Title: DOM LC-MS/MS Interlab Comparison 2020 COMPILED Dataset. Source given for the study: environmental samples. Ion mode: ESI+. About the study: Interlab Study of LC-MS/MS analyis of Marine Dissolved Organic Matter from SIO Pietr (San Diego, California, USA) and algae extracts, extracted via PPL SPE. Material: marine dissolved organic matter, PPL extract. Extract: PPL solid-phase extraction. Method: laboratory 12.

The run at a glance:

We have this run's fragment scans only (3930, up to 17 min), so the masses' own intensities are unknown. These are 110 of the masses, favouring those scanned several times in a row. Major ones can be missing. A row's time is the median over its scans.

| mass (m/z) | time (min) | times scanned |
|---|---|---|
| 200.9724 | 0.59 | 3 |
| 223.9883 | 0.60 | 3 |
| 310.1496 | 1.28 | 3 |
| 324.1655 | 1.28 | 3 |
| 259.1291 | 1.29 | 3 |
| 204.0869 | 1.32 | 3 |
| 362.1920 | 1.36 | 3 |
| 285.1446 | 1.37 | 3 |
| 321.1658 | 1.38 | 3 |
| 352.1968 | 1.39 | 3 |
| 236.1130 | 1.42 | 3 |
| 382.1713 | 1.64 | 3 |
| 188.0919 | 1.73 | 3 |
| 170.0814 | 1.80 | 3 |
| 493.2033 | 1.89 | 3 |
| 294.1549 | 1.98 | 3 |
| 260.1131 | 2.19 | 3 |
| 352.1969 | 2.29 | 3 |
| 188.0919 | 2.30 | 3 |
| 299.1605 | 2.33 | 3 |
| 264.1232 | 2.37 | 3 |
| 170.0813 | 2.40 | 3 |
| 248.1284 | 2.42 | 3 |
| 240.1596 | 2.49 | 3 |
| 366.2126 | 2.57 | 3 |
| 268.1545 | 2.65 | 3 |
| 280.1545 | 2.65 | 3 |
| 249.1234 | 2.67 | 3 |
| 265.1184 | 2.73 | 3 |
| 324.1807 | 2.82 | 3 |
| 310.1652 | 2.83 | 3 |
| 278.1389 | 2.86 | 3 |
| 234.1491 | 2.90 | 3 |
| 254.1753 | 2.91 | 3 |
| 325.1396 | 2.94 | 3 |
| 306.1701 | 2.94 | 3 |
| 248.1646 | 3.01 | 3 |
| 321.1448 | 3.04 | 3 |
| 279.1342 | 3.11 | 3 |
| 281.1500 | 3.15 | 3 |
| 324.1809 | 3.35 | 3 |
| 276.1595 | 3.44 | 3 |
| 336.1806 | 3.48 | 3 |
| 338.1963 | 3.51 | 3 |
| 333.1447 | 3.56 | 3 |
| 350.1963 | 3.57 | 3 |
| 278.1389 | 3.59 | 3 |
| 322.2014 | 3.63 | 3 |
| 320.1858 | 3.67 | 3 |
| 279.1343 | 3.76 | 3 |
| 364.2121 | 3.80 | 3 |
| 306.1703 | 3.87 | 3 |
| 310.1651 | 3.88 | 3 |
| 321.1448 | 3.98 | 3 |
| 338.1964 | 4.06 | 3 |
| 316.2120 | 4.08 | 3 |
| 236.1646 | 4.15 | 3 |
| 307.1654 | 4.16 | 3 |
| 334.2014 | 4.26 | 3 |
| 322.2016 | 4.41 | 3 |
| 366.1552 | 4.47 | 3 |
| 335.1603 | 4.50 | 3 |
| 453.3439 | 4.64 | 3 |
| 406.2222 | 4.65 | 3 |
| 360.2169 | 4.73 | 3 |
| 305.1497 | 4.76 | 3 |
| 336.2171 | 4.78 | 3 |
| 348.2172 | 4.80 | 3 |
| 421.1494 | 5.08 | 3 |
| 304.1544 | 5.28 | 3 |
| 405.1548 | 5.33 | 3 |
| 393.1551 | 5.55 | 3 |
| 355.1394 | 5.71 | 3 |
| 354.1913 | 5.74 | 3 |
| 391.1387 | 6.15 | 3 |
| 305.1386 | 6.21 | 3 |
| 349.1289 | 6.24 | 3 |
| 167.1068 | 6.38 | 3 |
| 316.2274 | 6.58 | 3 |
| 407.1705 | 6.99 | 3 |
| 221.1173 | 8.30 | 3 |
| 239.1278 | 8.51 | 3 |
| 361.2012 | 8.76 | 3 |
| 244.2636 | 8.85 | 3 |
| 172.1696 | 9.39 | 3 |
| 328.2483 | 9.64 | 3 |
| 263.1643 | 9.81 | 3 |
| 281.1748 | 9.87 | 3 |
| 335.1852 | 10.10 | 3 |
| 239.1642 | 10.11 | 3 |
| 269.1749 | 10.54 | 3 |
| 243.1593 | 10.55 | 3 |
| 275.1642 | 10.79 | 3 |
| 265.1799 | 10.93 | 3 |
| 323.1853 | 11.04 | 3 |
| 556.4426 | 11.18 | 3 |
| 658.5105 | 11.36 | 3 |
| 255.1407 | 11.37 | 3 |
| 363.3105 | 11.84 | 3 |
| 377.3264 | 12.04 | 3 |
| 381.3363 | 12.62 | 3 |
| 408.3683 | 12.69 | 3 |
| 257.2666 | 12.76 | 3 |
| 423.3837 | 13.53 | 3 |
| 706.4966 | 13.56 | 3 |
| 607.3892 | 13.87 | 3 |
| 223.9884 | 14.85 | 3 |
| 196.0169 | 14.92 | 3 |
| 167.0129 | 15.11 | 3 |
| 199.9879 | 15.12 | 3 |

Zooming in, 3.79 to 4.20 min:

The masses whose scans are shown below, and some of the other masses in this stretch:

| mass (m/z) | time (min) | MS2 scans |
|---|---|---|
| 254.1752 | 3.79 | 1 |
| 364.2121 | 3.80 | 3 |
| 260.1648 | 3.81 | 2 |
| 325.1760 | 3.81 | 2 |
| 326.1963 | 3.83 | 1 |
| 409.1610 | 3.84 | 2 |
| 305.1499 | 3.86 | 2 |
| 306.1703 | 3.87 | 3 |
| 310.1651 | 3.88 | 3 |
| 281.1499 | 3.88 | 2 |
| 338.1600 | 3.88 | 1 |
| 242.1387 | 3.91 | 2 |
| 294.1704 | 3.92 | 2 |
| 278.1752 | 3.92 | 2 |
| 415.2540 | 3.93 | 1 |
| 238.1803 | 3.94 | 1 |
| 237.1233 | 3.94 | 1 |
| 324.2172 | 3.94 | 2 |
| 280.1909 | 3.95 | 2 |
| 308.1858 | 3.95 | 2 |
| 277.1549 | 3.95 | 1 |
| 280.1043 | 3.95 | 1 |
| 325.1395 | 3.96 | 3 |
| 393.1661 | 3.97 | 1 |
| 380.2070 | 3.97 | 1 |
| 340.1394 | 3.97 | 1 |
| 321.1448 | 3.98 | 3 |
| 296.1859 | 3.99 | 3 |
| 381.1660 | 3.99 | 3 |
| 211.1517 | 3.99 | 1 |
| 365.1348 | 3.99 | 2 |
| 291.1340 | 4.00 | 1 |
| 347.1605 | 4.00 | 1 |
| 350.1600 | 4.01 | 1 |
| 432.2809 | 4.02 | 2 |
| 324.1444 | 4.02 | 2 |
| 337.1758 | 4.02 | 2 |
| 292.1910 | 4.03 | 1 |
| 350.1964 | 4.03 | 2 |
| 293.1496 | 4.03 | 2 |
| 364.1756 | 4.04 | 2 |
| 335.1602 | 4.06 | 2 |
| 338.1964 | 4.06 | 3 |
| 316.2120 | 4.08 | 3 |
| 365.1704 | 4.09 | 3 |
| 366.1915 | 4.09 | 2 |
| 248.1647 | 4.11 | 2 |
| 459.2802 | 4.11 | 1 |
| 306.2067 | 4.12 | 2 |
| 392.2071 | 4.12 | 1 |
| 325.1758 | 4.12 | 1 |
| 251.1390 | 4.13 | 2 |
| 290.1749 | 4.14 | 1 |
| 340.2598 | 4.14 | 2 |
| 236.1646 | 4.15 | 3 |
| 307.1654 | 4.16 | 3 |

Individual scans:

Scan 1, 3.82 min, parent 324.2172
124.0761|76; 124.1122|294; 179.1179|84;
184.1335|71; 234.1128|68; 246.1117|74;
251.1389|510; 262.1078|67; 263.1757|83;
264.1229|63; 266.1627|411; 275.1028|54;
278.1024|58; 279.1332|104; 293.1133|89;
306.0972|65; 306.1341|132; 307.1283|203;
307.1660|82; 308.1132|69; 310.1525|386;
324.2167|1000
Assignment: Composition C18H30NO4+; not identified further. This scan alone may not settle the call.

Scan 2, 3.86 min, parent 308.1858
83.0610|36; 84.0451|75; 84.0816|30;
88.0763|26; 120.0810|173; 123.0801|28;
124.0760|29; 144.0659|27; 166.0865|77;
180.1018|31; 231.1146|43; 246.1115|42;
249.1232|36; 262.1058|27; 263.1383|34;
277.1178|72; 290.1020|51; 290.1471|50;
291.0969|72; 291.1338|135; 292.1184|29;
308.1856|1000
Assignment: Ion C17H26NO4+, likely [M+H]+ of C17H25NO4; structure open.

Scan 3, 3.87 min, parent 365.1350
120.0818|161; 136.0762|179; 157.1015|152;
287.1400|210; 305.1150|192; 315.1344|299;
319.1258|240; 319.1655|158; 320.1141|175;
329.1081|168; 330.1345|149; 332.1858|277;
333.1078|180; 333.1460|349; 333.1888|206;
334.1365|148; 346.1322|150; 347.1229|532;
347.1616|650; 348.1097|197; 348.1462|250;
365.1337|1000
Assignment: Mass differences fit NH3 to 348.1097, CH3NO to 320.1141, C2H4O2 to 305.1150. By mass alone: 157.1015 C12H13+, 136.0762 C8H10NO+. Often a marker: 136.0762 (tyrosine immonium); isomers are possible.

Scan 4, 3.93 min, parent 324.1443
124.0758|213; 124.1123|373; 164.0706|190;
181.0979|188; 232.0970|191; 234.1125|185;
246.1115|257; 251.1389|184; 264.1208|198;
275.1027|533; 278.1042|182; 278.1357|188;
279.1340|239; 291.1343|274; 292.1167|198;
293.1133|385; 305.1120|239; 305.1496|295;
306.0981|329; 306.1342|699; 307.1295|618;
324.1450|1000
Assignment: Ion C16H22NO6+, likely [M+H]+ of C16H21NO6; structure open.

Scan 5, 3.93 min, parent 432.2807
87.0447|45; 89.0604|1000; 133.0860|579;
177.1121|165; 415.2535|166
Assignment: [M+NH4]+ of C18H38O10, probably Nonaethylene glycol, OCCOCCOCCOCCOCCOCCOCCOCCOCCO.
Assigned peaks:
- 87.0447 C4H7O2+
- 89.0604 C4H9O2+ from *CCOCCO
- 177.1121 C8H17O4+ from *CCOCCOCCOCCO
Candidates for C18H38O10 [M+NH4]+, with the chance of each:
- 88% Nonaethylene glycol, OCCOCCOCCOCCOCCOCCOCCOCCOCCO
- 12% other

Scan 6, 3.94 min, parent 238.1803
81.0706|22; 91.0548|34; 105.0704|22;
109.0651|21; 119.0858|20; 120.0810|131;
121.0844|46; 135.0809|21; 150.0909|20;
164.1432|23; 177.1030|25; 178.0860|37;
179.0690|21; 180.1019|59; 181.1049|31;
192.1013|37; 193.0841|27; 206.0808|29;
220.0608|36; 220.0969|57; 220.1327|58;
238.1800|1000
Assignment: Composition C14H24NO2+; not identified further.
Assigned peaks:
- 81.0706 C6H9+
- 91.0548 C7H7+
- 105.0704 C8H9+
- 109.0651 C7H9O+
- 119.0858 C9H11+
- 120.0810 C8H10N+
- 135.0809 C9H11O+
- 150.0909 C9H12NO+
- 164.1432 C11H18N+
- 180.1019 C10H14NO2+
- 238.1800 C14H24NO2+ (precursor)

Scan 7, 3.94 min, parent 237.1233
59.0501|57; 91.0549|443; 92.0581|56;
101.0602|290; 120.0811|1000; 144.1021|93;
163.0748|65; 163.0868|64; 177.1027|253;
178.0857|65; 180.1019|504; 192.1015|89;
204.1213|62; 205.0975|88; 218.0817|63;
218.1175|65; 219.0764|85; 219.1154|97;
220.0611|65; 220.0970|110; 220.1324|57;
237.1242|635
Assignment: Tentatively methyl (2S)-2-[(2-aminoacetyl)amino]-3-phenylpropanoate, COC(=O)C(Cc1ccccc1)NC(=O)CN or a related isomer (C12H16N2O3, [M+H]+). Likely class: Carboxylic acids and derivatives.
Assigned peaks:
- 59.0501 C3H7O+
- 91.0549 C7H7+
- 101.0602 C5H9O2+
- 120.0811 C8H10N+
- 144.1021 C7H14NO2+
- 163.0868 C9H11N2O+
- 177.1027 C10H13N2O+
- 180.1019 C10H14NO2+
- 205.0975 C11H13N2O2+
- 220.0970 C12H14NO3+
- 237.1242 C12H17N2O3+ (precursor)
Candidates for C12H16N2O3 [M+H]+, with the chance of each:
- 17% methyl (2S)-2-[(2-aminoacetyl)amino]-3-phenylpropanoate, COC(=O)C(Cc1ccccc1)NC(=O)CN
- 83% other

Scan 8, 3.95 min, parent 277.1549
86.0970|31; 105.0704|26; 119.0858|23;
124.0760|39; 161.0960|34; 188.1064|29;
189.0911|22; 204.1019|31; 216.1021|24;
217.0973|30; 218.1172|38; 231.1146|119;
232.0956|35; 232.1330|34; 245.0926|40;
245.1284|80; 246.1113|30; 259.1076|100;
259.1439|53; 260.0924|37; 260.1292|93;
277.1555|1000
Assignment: Best ion formula, uncertain: C15H21N2O3+.
Assigned peaks:
- 86.0970 C5H12N+
- 105.0704 C8H9+
- 119.0858 C9H11+
- 124.0760 C7H10NO+
- 161.0960 C11H13O+
- 189.0911 C12H13O2+
- 204.1019 C12H14NO2+
- 216.1021 C13H14NO2+
- 217.0973 C12H13N2O2+
- 232.1330 C14H18NO2+
- 245.1284 C14H17N2O2+
- 260.1292 C15H18NO3+
- 277.1555 C15H21N2O3+ (precursor)

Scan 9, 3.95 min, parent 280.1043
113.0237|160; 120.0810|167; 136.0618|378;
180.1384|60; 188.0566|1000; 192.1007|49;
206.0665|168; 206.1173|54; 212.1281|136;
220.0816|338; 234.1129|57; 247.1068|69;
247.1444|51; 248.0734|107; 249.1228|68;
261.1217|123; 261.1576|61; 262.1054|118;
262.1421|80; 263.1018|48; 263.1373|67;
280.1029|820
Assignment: Ion C11H14N5O4+, likely [M+H]+ of C11H13N5O4; structure open. This scan alone may not settle the call.
Assigned peaks:
- 113.0237 C5H5O3+
- 120.0810 C8H10N+
- 188.0566 C8H6N5O+
- 280.1029 C11H14N5O4+ (precursor)

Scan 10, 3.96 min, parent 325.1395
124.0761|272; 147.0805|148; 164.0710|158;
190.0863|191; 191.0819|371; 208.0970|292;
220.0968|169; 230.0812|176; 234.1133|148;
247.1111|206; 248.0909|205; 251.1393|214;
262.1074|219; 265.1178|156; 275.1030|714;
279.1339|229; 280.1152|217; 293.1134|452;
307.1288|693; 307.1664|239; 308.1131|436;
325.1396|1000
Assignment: Composition C15H21N2O6+; not identified further.
Assigned peaks:
- 124.0761 C7H10NO+
- 147.0805 C10H11O+
- 164.0710 C9H10NO2+
- 190.0863 C11H12NO2+
- 191.0819 C10H11N2O2+
- 208.0970 C11H14NO3+
- 220.0968 C12H14NO3+
- 230.0812 C13H12NO3+
- 234.1133 C13H16NO3+
- 251.1393 C13H19N2O3+
- 262.1074 C14H16NO4+
- 275.1030 C14H15N2O4+
- 279.1339 C14H19N2O4+
- 293.1134 C14H17N2O5+
- 307.1288 C15H19N2O5+
- 308.1131 C15H18NO6+
- 325.1396 C15H21N2O6+ (precursor)

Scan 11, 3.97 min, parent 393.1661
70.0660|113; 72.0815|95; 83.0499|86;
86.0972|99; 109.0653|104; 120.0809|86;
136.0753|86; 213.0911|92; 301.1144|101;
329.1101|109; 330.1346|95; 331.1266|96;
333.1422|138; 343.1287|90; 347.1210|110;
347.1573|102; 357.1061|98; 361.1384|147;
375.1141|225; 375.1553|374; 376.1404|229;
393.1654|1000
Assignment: Best ion formula, uncertain: C19H25N2O7+.
Assigned peaks:
- 70.0660 C4H8N+
- 72.0815 C4H10N+
- 83.0499 C5H7O+
- 86.0972 C5H12N+
- 109.0653 C7H9O+
- 120.0809 C8H10N+
- 136.0753 C8H10NO+
- 213.0911 C14H13O2+
- 330.1346 C18H20NO5+
- 343.1287 C18H19N2O5+
- 375.1553 C19H23N2O6+
- 376.1404 C19H22NO7+
- 393.1654 C19H25N2O7+ (precursor)

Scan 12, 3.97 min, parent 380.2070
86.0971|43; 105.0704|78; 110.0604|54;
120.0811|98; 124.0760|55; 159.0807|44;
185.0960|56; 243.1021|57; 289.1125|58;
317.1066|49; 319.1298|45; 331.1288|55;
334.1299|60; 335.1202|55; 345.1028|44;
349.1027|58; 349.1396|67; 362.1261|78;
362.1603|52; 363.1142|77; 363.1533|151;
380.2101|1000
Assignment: Best ion formula, uncertain: C20H30NO6+. This scan alone may not settle the call.

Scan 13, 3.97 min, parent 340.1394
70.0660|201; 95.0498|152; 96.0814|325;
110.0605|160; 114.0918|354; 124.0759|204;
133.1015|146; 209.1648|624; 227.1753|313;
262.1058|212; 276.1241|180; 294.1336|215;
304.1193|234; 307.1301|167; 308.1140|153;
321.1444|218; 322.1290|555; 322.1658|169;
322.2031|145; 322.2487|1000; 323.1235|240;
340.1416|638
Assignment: Best ion formula, uncertain: C16H22NO7+.
Assigned peaks:
- 70.0660 C4H8N+
- 95.0498 C6H7O+
- 96.0814 C6H10N+
- 110.0605 C6H8NO+
- 114.0918 C6H12NO+
- 124.0759 C7H10NO+
- 276.1241 C15H18NO4+
- 294.1336 C15H20NO5+
- 304.1193 C16H18NO5+
- 308.1140 C15H18NO6+
- 322.1290 C16H20NO6+
- 340.1416 C16H22NO7+ (precursor)

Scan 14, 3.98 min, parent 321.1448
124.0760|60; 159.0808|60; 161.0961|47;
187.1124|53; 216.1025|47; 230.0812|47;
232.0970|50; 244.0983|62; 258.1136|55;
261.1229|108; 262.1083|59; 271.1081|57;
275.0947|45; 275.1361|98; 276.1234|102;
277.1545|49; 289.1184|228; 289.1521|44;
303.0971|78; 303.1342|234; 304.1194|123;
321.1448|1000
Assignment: Composition C16H21N2O5+; not identified further.
Assigned peaks:
- 124.0760 C7H10NO+
- 159.0808 C11H11O+
- 161.0961 C11H13O+
- 187.1124 C13H15O+
- 216.1025 C13H14NO2+
- 230.0812 C13H12NO3+
- 232.0970 C13H14NO3+
- 244.0983 C14H14NO3+
- 258.1136 C15H16NO3+
- 262.1083 C14H16NO4+
- 271.1081 C15H15N2O3+
- 276.1234 C15H18NO4+
- 289.1184 C15H17N2O4+
- 303.1342 C16H19N2O4+
- 304.1194 C16H18NO5+
- 321.1448 C16H21N2O5+ (precursor)

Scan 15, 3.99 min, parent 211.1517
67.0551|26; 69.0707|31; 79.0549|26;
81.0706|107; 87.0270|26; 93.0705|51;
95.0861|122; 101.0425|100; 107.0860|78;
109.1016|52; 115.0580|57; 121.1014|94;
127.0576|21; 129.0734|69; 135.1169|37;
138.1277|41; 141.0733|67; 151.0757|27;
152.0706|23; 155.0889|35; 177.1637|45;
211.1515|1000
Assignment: Mass differences fit H2S to 177.1637, C4H8 to 155.0889. By mass alone: 135.1169 C10H15+, 109.1016 C8H13+, 107.0860 C8H11+, 95.0861 C7H11+, 93.0705 C7H9+, 81.0706 C6H9+, 79.0549 C6H7+.

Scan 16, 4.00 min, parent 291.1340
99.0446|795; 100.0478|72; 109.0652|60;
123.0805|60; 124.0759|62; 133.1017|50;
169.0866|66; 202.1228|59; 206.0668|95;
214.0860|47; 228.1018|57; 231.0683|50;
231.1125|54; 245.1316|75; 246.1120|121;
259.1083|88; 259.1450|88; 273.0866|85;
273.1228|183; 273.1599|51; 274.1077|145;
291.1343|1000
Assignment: Composition C15H19N2O4+; not identified further.
Assigned peaks:
- 99.0446 C5H7O2+
- 109.0652 C7H9O+
- 124.0759 C7H10NO+
- 169.0866 C9H13O3+
- 202.1228 C13H16NO+
- 214.0860 C13H12NO2+
- 228.1018 C14H14NO2+
- 259.1083 C14H15N2O3+
- 274.1077 C15H16NO4+
- 291.1343 C15H19N2O4+ (precursor)

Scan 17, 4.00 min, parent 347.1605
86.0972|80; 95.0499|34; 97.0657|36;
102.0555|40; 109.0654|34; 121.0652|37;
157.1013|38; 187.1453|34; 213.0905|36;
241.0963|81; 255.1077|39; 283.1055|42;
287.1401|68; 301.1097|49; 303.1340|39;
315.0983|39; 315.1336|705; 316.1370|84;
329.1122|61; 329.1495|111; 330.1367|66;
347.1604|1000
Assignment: Ion C18H23N2O5+, likely [M+H]+ of C18H22N2O5; structure open.

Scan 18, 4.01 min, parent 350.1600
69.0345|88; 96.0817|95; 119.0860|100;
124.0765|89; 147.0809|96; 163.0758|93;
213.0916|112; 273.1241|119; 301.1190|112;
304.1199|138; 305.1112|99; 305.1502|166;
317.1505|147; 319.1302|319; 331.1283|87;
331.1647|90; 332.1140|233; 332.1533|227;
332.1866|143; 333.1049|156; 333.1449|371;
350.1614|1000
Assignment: Best ion formula, uncertain: C18H24NO6+.

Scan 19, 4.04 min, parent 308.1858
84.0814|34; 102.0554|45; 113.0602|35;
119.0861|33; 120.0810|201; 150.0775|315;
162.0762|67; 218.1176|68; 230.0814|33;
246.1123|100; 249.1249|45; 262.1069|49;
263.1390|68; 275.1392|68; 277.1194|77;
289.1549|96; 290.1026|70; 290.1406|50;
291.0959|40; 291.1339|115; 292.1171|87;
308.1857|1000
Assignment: Best ion formula, uncertain: C17H26NO4+. This scan alone may not settle the call.

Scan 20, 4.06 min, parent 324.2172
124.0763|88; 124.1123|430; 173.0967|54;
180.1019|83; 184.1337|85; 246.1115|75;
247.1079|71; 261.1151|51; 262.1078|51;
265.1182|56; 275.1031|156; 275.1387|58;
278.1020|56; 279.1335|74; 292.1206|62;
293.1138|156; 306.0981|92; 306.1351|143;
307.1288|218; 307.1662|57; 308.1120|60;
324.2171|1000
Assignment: Best ion formula, uncertain: C18H30NO4+.

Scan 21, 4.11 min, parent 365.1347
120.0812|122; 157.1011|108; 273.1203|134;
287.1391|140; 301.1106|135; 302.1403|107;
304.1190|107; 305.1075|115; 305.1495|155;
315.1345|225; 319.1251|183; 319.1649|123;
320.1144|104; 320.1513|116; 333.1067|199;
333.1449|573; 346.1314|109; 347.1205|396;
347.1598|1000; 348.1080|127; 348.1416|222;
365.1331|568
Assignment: Mass differences fit NH3 to 348.1080, CH3NO to 320.1144. By mass alone: 157.1011 C12H13+, 120.0812 C8H10N+.

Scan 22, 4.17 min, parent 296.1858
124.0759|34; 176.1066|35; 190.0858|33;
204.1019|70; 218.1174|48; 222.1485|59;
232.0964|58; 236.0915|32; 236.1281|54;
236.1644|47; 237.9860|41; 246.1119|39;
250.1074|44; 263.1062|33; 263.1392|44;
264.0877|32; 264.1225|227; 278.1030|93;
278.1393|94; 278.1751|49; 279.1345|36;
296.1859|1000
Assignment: Best ion formula, uncertain: C16H26NO4+.

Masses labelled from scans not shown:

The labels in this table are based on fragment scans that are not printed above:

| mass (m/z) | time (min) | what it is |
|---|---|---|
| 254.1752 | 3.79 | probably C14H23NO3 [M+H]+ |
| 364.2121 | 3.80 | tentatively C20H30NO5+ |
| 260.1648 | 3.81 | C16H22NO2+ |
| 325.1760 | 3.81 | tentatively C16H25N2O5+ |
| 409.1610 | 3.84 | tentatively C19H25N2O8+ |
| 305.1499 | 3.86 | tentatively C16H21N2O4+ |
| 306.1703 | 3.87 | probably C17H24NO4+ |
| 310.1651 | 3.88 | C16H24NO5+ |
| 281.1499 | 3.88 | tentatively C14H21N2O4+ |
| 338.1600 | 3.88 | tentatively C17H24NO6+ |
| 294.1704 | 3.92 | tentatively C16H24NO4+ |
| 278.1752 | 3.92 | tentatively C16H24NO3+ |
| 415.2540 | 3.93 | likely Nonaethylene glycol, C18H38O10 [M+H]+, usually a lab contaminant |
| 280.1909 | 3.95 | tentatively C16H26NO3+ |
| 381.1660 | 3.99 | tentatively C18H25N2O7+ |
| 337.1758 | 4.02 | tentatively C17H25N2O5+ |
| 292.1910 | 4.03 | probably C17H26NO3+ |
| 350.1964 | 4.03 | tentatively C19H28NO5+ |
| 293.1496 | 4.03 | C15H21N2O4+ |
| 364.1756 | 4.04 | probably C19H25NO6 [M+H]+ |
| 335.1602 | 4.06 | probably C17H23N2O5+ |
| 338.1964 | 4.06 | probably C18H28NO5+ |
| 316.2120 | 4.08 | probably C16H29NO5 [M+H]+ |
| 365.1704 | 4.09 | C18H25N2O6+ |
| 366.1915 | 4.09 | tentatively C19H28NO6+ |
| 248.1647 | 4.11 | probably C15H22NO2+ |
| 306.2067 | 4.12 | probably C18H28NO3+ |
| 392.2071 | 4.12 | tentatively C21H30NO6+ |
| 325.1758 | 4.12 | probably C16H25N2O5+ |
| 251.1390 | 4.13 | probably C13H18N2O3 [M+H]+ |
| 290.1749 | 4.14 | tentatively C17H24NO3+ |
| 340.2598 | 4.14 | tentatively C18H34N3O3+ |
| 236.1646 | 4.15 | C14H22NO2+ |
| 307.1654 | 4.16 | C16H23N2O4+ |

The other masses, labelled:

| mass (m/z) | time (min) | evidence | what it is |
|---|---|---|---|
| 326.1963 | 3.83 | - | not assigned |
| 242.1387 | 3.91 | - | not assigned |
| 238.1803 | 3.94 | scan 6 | C14H24NO2+ |
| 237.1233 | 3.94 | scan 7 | tentatively methyl (2S)-2-[(2-aminoacetyl)amino]-3-phenylpropanoate or an isomer, C12H16N2O3 [M+H]+ |
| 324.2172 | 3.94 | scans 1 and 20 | probably C18H30NO4+ |
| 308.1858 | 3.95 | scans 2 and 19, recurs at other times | probably C17H25NO4 [M+H]+ (perhaps background, or a peak's tail) |
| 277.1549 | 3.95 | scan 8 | tentatively C15H21N2O3+ |
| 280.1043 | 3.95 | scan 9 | probably C11H13N5O4 [M+H]+ |
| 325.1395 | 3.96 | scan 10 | C15H21N2O6+ |
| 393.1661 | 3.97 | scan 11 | tentatively C19H25N2O7+ |
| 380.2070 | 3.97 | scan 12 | tentatively C20H30NO6+ |
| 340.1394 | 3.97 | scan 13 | tentatively C16H22NO7+ |
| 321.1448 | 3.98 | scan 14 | C16H21N2O5+ |
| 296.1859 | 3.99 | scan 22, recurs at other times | tentatively C16H26NO4+ (perhaps background, or a peak's tail) |
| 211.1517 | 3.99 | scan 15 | not assigned |
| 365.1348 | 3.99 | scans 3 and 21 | not assigned |
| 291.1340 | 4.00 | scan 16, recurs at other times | C15H19N2O4+ (perhaps background, or a peak's tail) |
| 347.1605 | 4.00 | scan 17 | probably C18H22N2O5 [M+H]+ |
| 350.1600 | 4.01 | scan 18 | tentatively C18H24NO6+ |
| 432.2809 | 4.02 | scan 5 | likely Nonaethylene glycol, C18H38O10 [M+NH4]+, usually a lab contaminant |
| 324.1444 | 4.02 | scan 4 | probably C16H21NO6 [M+H]+ |
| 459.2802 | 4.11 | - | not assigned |